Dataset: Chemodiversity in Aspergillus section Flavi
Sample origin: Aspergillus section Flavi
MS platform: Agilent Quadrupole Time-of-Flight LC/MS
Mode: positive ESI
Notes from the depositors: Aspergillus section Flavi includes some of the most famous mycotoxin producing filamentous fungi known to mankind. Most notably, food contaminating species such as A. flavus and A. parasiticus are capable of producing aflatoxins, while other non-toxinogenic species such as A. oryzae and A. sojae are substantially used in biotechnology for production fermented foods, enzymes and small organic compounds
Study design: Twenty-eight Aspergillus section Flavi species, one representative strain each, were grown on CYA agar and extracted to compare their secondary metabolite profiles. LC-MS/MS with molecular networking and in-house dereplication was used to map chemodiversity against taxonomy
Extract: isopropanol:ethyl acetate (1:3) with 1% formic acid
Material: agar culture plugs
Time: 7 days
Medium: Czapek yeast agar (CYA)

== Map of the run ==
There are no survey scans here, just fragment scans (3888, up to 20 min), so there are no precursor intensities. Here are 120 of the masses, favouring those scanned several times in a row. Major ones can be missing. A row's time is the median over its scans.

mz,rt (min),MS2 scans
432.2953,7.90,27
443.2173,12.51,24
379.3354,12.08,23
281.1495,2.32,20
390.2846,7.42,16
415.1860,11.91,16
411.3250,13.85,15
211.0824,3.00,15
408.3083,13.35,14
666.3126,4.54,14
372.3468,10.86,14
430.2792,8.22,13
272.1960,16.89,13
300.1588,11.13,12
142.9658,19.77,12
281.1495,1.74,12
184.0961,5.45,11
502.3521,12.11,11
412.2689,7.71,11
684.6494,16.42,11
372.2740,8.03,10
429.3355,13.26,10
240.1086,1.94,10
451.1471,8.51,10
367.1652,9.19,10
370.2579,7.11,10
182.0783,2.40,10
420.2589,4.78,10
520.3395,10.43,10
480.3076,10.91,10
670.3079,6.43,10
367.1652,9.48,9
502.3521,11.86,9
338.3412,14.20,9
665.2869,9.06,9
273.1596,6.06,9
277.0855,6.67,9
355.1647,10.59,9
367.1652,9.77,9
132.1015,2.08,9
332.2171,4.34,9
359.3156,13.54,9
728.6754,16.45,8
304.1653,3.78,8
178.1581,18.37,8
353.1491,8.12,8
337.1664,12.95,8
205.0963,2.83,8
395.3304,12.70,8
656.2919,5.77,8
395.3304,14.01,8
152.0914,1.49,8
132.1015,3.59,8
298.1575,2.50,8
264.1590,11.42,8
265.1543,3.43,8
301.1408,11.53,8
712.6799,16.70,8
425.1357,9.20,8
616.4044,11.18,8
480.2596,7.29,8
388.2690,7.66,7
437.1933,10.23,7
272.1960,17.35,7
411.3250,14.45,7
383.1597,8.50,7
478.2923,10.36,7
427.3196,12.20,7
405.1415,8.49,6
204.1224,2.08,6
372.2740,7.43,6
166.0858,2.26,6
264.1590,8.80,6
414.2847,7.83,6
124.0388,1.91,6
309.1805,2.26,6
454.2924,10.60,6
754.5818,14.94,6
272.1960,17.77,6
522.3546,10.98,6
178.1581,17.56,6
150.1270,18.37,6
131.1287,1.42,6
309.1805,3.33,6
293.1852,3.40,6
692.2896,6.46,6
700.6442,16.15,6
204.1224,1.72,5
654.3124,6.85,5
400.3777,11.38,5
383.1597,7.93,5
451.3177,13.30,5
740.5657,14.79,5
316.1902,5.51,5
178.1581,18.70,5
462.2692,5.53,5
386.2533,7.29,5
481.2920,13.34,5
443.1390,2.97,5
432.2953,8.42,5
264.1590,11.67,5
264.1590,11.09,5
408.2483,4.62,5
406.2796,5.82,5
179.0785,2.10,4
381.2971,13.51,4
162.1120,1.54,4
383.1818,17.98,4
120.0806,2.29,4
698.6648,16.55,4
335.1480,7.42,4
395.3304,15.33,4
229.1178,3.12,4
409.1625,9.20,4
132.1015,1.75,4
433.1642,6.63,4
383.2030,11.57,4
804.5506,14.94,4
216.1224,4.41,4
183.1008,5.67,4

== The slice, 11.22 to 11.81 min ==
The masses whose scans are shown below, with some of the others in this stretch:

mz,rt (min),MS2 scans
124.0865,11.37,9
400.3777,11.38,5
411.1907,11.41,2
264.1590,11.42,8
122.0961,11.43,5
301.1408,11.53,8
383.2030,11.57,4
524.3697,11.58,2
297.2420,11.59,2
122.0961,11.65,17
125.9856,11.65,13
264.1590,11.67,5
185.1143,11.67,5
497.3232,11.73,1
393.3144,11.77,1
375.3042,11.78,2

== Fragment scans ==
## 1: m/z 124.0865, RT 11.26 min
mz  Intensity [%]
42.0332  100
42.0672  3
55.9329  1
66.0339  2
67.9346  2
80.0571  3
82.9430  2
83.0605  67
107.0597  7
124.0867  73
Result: Composition C6H10N3+; not identified further. Estimated probability 1.00.
Annotated peaks: 42.0332 C2H4N+; 83.0605 C4H7N2+; 107.0597 C6H7N2+; 124.0867 precursor

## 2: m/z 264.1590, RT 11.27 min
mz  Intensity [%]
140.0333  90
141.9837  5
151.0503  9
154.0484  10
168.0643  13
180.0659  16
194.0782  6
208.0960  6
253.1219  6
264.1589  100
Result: C15H22NO3+; most likely C15H21NO3 as [M+H]+. No structure assigned. A better scan would help confirm this. Estimated probability 0.74.
Annotated peaks: 140.0333 C6H6NO3+; 168.0643 C8H10NO3+; 180.0659 C9H10NO3+; 208.0960 C11H14NO3+; 264.1589 precursor

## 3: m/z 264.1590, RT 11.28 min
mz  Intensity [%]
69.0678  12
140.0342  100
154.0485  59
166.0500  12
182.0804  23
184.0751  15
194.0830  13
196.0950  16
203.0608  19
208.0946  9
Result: C15H22NO3+; most likely C15H21NO3 as [M+H]+. No structure assigned. A better scan would help confirm this. Estimated probability 0.88.
Annotated peaks: 140.0342 C6H6NO3+; 154.0485 C7H8NO3+; 166.0500 C8H8NO3+; 182.0804 C9H12NO3+; 184.0751 C12H10NO+
Structure candidates for C15H21NO3 [M+H]+, most likely first: Pyridoxatin, C=CC1CC(C)CC(C)C1c1c(O)ccn(O)c1=O: 0.15; something else: 0.85

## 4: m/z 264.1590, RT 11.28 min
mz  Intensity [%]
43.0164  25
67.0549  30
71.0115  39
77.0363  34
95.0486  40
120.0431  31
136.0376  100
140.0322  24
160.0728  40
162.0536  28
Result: C15H22NO3+; most likely C15H21NO3 as [M+H]+. No structure assigned. Some main peaks are unassigned, so the spectrum may be mixed.

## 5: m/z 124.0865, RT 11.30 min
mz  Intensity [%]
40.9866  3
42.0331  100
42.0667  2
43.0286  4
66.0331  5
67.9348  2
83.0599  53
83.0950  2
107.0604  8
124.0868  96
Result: Composition C6H10N3+; not identified further. Estimated probability 1.00.
Annotated peaks: 42.0331 C2H4N+; 66.0331 C4H4N+; 83.0599 C4H7N2+; 107.0604 C6H7N2+; 124.0868 precursor

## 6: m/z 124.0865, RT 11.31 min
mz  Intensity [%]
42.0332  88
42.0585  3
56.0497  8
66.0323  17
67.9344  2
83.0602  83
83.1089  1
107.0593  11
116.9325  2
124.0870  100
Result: Composition C6H10N3+; not identified further. Estimated probability 1.00.
Annotated peaks: 42.0332 C2H4N+; 56.0497 C3H6N+; 83.0602 C4H7N2+; 107.0593 C6H7N2+; 124.0870 precursor

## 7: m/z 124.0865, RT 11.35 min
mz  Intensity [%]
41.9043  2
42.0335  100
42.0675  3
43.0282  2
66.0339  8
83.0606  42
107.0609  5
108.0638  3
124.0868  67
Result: Composition C6H10N3+; not identified further. Estimated probability 1.00.
Annotated peaks: 42.0335 C2H4N+; 66.0339 C4H4N+; 83.0606 C4H7N2+; 107.0609 C6H7N2+; 124.0868 precursor

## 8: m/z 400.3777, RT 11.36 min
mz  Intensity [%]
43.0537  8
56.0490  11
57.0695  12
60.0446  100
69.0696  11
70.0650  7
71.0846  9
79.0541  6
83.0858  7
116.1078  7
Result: C24H50NO3+; most likely C24H49NO3 as [M+H]+. No structure assigned. Estimated probability 0.92.
Annotated peaks: 43.0537 C3H7+; 56.0490 C3H6N+; 57.0695 C4H9+; 60.0446 C2H6NO+; 69.0696 C5H9+; 70.0650 C4H8N+; 71.0846 C5H11+; 79.0541 C6H7+; 83.0858 C6H11+

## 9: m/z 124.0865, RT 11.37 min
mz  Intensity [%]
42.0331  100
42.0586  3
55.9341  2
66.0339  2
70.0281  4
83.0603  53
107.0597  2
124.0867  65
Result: Composition C6H10N3+; not identified further. Estimated probability 0.98.
Annotated peaks: 42.0331 C2H4N+; 83.0603 C4H7N2+; 124.0867 precursor

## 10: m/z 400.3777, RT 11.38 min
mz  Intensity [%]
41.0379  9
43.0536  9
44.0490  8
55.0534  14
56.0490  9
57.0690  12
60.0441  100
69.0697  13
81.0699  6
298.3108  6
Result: C24H50NO3+; most likely C24H49NO3 as [M+H]+. No structure assigned. Estimated probability 0.93.
Annotated peaks: 41.0379 C3H5+; 43.0536 C3H7+; 44.0490 C2H6N+; 55.0534 C4H7+; 56.0490 C3H6N+; 57.0690 C4H9+; 60.0441 C2H6NO+; 69.0697 C5H9+; 81.0699 C6H9+; 298.3108 C19H40NO+

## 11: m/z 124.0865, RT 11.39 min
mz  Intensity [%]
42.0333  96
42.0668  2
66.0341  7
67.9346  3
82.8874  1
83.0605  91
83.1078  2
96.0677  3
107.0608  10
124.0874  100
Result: Composition C6H10N3+; not identified further. Estimated probability 1.00.
Annotated peaks: 42.0333 C2H4N+; 66.0341 C4H4N+; 83.0605 C4H7N2+; 107.0608 C6H7N2+; 124.0874 precursor

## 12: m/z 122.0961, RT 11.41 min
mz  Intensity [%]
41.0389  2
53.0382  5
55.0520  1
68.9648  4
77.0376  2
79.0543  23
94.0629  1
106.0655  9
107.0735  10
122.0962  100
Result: C8H12N+; most likely C8H11N as [M+H]+. No structure assigned. Estimated probability 0.97. Likely class: Pyridines and derivatives.
Annotated peaks: 41.0389 C3H5+; 53.0382 C4H5+; 77.0376 C6H5+; 79.0543 C6H7+; 106.0655 C7H8N+; 107.0735 C7H9N+•; 122.0962 precursor
Structure candidates for C8H11N [M+H]+, most likely first: 2,4,6-Trimethylpyridine, Cc1cc(C)nc(C)c1: 0.48; 2,3,6-trimethylpyridine, Cc1ccc(C)c(C)n1: 0.06; something else: 0.46

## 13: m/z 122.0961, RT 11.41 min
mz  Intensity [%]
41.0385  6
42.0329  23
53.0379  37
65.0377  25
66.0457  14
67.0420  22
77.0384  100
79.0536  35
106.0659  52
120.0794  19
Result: C8H12N+; most likely C8H11N as [M+H]+. No structure assigned. Estimated probability 0.98. Likely class: Pyridines and derivatives.
Annotated peaks: 41.0385 C3H5+; 42.0329 C2H4N+; 53.0379 C4H5+; 65.0377 C5H5+; 77.0384 C6H5+; 79.0536 C6H7+
Structure candidates for C8H11N [M+H]+, most likely first: 2,4,6-Trimethylpyridine, Cc1cc(C)nc(C)c1: 0.28; 2,3,6-trimethylpyridine, Cc1ccc(C)c(C)n1: 0.06; 2,3,5-Trimethylpyridine, Cc1cnc(C)c(C)c1: 0.04; something else: 0.62

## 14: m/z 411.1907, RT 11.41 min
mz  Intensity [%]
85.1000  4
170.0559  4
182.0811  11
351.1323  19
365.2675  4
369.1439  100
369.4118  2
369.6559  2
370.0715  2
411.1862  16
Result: Composition C23H27N2O5+; not identified further. Estimated probability 0.97.
Annotated peaks: 85.1000 C6H13+; 182.0811 C9H12NO3+; 351.1323 C20H19N2O4+; 369.1439 C20H21N2O5+; 411.1862 precursor

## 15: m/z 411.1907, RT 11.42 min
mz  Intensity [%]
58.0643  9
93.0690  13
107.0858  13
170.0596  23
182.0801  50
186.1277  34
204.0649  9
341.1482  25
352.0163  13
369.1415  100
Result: Ion formula probably C23H27N2O5+. Estimated probability 0.85.
Annotated peaks: 58.0643 C3H8N+; 93.0690 C7H9+; 107.0858 C8H11+; 170.0596 C11H8NO+; 182.0801 C9H12NO3+; 186.1277 C13H16N+; 204.0649 C11H10NO3+; 341.1482 C19H21N2O4+

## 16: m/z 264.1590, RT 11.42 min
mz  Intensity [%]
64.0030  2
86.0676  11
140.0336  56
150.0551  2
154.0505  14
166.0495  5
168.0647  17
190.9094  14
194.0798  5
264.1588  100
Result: C15H22NO3+; most likely C15H21NO3 as [M+H]+. No structure assigned. Estimated probability 0.91.
Annotated peaks: 140.0336 C6H6NO3+; 150.0551 C8H8NO2+; 166.0495 C8H8NO3+; 168.0647 C8H10NO3+; 194.0798 C10H12NO3+; 264.1588 precursor
Structure candidates for C15H21NO3 [M+H]+, most likely first: Pyridoxatin, C=CC1CC(C)CC(C)C1c1c(O)ccn(O)c1=O: 0.38; CC1CCC2C(C1)c1c(ccn(O)c1=O)OC2(C)C: 0.11; C=C(C)C1CCC(C)CC1c1c(O)ccn(O)c1=O: 0.07; CC1CC(C)C2c3c(ccn(O)c3=O)OC(C)C2C1 (in silico): 0.05; something else: 0.39

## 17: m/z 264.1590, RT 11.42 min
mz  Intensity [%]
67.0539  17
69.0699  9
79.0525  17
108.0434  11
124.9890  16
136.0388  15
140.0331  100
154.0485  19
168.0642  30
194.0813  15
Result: C15H22NO3+; most likely C15H21NO3 as [M+H]+. No structure assigned. Estimated probability 0.91.
Annotated peaks: 67.0539 C5H7+; 69.0699 C5H9+; 108.0434 C6H6NO+; 136.0388 C7H6NO2+; 140.0331 C6H6NO3+; 154.0485 C7H8NO3+; 168.0642 C8H10NO3+; 194.0813 C10H12NO3+
Structure candidates for C15H21NO3 [M+H]+, most likely first: Pyridoxatin, C=CC1CC(C)CC(C)C1c1c(O)ccn(O)c1=O: 0.38; CC1CCC2C(C1)c1c(ccn(O)c1=O)OC2(C)C: 0.11; C=C(C)C1CCC(C)CC1c1c(O)ccn(O)c1=O: 0.07; CC1CC(C)C2c3c(ccn(O)c3=O)OC(C)C2C1 (in silico): 0.05; something else: 0.39

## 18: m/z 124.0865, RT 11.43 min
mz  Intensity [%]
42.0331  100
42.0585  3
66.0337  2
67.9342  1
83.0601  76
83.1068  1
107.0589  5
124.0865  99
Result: Composition C6H10N3+; not identified further. Estimated probability 0.98.
Annotated peaks: 42.0331 C2H4N+; 83.0601 C4H7N2+; 124.0865 precursor

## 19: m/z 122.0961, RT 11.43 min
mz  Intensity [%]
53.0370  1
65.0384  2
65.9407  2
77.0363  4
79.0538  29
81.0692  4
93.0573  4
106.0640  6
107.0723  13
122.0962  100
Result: C8H12N+; most likely C8H11N as [M+H]+. No structure assigned. Estimated probability 0.98. Likely class: Pyridines and derivatives.
Annotated peaks: 65.0384 C5H5+; 79.0538 C6H7+; 81.0692 C6H9+; 93.0573 C6H7N+•; 106.0640 C7H8N+; 107.0723 C7H9N+•; 122.0962 precursor
Structure candidates for C8H11N [M+H]+, most likely first: 2,4,6-Trimethylpyridine, Cc1cc(C)nc(C)c1: 0.48; 2,3,6-trimethylpyridine, Cc1ccc(C)c(C)n1: 0.06; something else: 0.46

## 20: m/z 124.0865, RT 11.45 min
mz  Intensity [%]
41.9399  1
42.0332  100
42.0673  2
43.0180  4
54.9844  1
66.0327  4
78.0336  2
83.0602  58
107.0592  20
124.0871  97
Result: Composition C6H10N3+; not identified further. Estimated probability 1.00.
Annotated peaks: 42.0332 C2H4N+; 83.0602 C4H7N2+; 107.0592 C6H7N2+; 124.0871 precursor

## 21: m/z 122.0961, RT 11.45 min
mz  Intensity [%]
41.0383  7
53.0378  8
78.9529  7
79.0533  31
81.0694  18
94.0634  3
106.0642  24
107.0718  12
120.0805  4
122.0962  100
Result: Composition C8H12N+; not identified further. Estimated probability 1.00.
Annotated peaks: 41.0383 C3H5+; 53.0378 C4H5+; 79.0533 C6H7+; 81.0694 C6H9+; 106.0642 C7H8N+; 107.0718 C7H9N+•; 122.0962 precursor

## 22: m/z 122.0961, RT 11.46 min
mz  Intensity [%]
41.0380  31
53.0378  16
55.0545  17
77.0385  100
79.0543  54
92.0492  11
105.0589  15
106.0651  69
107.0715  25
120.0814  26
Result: C8H12N+; most likely C8H11N as [M+H]+. No structure assigned. Estimated probability 0.97.
Annotated peaks: 41.0380 C3H5+; 53.0378 C4H5+; 55.0545 C4H7+; 77.0385 C6H5+; 79.0543 C6H7+; 92.0492 C6H6N+; 106.0651 C7H8N+
Structure candidates for C8H11N [M+H]+, most likely first: 2,4,6-Trimethylpyridine, Cc1cc(C)nc(C)c1: 0.28; 2,3,6-trimethylpyridine, Cc1ccc(C)c(C)n1: 0.06; 2,3,5-Trimethylpyridine, Cc1cnc(C)c(C)c1: 0.04; something else: 0.62

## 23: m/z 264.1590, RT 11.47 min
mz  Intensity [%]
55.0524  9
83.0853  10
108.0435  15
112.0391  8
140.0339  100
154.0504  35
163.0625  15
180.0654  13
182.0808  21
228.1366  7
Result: C15H22NO3+; most likely C15H21NO3 as [M+H]+. No structure assigned. Estimated probability 0.93.
Annotated peaks: 83.0853 C6H11+; 108.0435 C6H6NO+; 112.0391 C5H6NO2+; 140.0339 C6H6NO3+; 163.0625 C9H9NO2+•; 180.0654 C9H10NO3+; 182.0808 C9H12NO3+; 228.1366 C15H18NO+
Structure candidates for C15H21NO3 [M+H]+, most likely first: Pyridoxatin, C=CC1CC(C)CC(C)C1c1c(O)ccn(O)c1=O: 0.38; CC1CCC2C(C1)c1c(ccn(O)c1=O)OC2(C)C: 0.11; C=C(C)C1CCC(C)CC1c1c(O)ccn(O)c1=O: 0.07; CC1CC(C)C2c3c(ccn(O)c3=O)OC(C)C2C1 (in silico): 0.05; something else: 0.39

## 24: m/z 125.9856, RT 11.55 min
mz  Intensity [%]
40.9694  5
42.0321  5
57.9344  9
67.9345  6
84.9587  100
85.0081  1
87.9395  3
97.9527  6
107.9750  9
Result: Likely inorganic or metal-containing ion. Estimated probability 0.65.

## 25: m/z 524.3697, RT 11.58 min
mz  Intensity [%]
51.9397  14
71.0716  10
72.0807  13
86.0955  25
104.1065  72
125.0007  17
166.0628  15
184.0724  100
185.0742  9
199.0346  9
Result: Level 3: LPC 18:0 | C26H54NO7P | [M+H]+.
Annotated peaks: 72.0807 C4H10N+; 86.0955 C5H12N+; 104.1065 C5H14NO+; 166.0628 C5H13NO3P+; 184.0724 C5H15NO4P+

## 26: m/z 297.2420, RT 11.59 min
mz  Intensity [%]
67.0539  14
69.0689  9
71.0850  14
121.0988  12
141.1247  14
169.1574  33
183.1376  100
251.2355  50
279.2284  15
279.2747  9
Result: C18H33O3+; most likely C18H32O3 as [M+H]+. No structure assigned. Estimated probability 0.86.
Annotated peaks: 67.0539 C5H7+; 69.0689 C5H9+; 71.0850 C5H11+; 169.1574 C11H21O+; 183.1376 C11H19O2+; 251.2355 C17H31O+

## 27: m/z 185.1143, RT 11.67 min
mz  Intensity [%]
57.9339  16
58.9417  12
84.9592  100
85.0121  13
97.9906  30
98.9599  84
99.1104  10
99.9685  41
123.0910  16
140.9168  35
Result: Likely inorganic or metal-containing ion. Estimated probability 0.80.

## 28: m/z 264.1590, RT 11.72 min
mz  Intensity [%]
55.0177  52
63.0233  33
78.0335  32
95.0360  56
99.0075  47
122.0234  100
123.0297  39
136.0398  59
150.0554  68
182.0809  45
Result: C15H22NO3+; most likely C15H21NO3 as [M+H]+. No structure assigned. Estimated probability 0.86.
Annotated peaks: 55.0177 C3H3O+; 63.0233 C5H3+; 78.0335 C5H4N+; 95.0360 C5H5NO+•; 99.0075 C4H3O3+; 122.0234 C6H4NO2+; 136.0398 C7H6NO2+; 150.0554 C8H8NO2+; 182.0809 C9H12NO3+
Structure candidates for C15H21NO3 [M+H]+, most likely first: Pyridoxatin, C=CC1CC(C)CC(C)C1c1c(O)ccn(O)c1=O: 0.14; something else: 0.86

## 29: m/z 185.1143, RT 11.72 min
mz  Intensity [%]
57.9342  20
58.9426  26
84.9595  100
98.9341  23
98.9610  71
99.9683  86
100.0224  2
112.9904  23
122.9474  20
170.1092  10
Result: Likely inorganic or metal-containing ion. Estimated probability 0.80.

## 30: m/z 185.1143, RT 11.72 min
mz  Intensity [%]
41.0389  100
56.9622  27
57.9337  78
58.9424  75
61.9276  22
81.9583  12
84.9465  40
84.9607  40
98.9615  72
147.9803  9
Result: Likely inorganic or metal-containing ion. A better scan would help confirm this. Estimated probability 0.78.

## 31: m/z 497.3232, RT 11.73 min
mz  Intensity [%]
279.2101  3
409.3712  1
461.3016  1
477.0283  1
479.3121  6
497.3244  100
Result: Ion formula probably C29H46NaO5+. Estimated probability 0.79.
Annotated peaks: 279.2101 C21H27+; 479.3121 C29H44NaO4+; 497.3244 precursor

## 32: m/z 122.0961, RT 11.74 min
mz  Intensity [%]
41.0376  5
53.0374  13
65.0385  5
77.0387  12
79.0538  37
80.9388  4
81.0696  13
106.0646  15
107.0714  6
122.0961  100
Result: Composition C8H12N+; not identified further. A better scan would help confirm this. Estimated probability 0.98.
Annotated peaks: 41.0376 C3H5+; 65.0385 C5H5+; 77.0387 C6H5+; 79.0538 C6H7+; 81.0696 C6H9+; 106.0646 C7H8N+; 122.0961 precursor

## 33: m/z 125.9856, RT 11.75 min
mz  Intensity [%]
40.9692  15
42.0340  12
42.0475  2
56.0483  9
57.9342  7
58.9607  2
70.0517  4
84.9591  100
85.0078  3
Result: Likely inorganic or metal-containing ion. A better scan would help confirm this. Estimated probability 0.78.

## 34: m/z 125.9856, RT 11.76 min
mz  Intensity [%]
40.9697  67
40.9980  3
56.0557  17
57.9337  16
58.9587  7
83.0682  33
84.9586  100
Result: Likely inorganic or metal-containing ion. A better scan would help confirm this. Estimated probability 0.78.

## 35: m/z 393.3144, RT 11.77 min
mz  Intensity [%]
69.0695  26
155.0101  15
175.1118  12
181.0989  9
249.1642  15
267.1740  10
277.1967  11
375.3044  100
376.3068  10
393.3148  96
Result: Ion formula probably C28H41O+. Estimated probability 0.77.
Annotated peaks: 69.0695 C5H9+; 175.1118 C12H15O+; 249.1642 C19H21+; 267.1740 C19H23O+; 375.3044 C28H39+; 393.3148 precursor

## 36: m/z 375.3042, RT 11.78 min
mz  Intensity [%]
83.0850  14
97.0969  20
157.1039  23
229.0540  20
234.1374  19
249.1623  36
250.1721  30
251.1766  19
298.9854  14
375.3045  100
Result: Ion formula probably C28H39+. Another ion of the same compound would help confirm this.

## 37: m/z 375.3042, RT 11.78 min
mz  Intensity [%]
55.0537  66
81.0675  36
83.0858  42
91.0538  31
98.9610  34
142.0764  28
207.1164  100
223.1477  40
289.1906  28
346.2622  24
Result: Ion formula probably C28H39+. Another ion of the same compound would help confirm this. Estimated probability 0.75.
Annotated peaks: 55.0537 C4H7+; 83.0858 C6H11+; 91.0538 C7H7+; 142.0764 C11H10+•; 207.1164 C16H15+; 223.1477 C17H19+

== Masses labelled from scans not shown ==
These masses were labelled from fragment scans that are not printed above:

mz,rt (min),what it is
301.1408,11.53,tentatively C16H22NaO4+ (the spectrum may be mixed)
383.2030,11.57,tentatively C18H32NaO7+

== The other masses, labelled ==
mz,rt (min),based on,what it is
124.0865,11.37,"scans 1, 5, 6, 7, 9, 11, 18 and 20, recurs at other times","C6H10N3+ (perhaps background, or a peak's tail)"
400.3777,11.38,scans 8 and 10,probably C24H49NO3 [M+H]+
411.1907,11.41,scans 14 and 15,C23H27N2O5+
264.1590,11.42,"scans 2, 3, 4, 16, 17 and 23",probably C15H21NO3 [M+H]+
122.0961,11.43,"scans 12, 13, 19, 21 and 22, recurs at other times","probably C8H11N [M+H]+ (perhaps background, or a peak's tail)"
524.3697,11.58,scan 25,"LPC 18:0, C26H54NO7P [M+H]+"
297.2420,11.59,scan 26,probably C18H32O3 [M+H]+
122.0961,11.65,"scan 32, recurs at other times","probably C8H12N+ (perhaps background, or a peak's tail)"
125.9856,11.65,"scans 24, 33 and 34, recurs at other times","probably an inorganic or metal-containing ion (perhaps background, or a peak's tail)"
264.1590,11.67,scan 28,probably C15H21NO3 [M+H]+
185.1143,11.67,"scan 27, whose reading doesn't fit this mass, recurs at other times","unknown (perhaps background, or a peak's tail)"
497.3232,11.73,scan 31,tentatively C29H46NaO5+
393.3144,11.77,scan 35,tentatively C28H41O+
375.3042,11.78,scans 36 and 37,tentatively C28H39+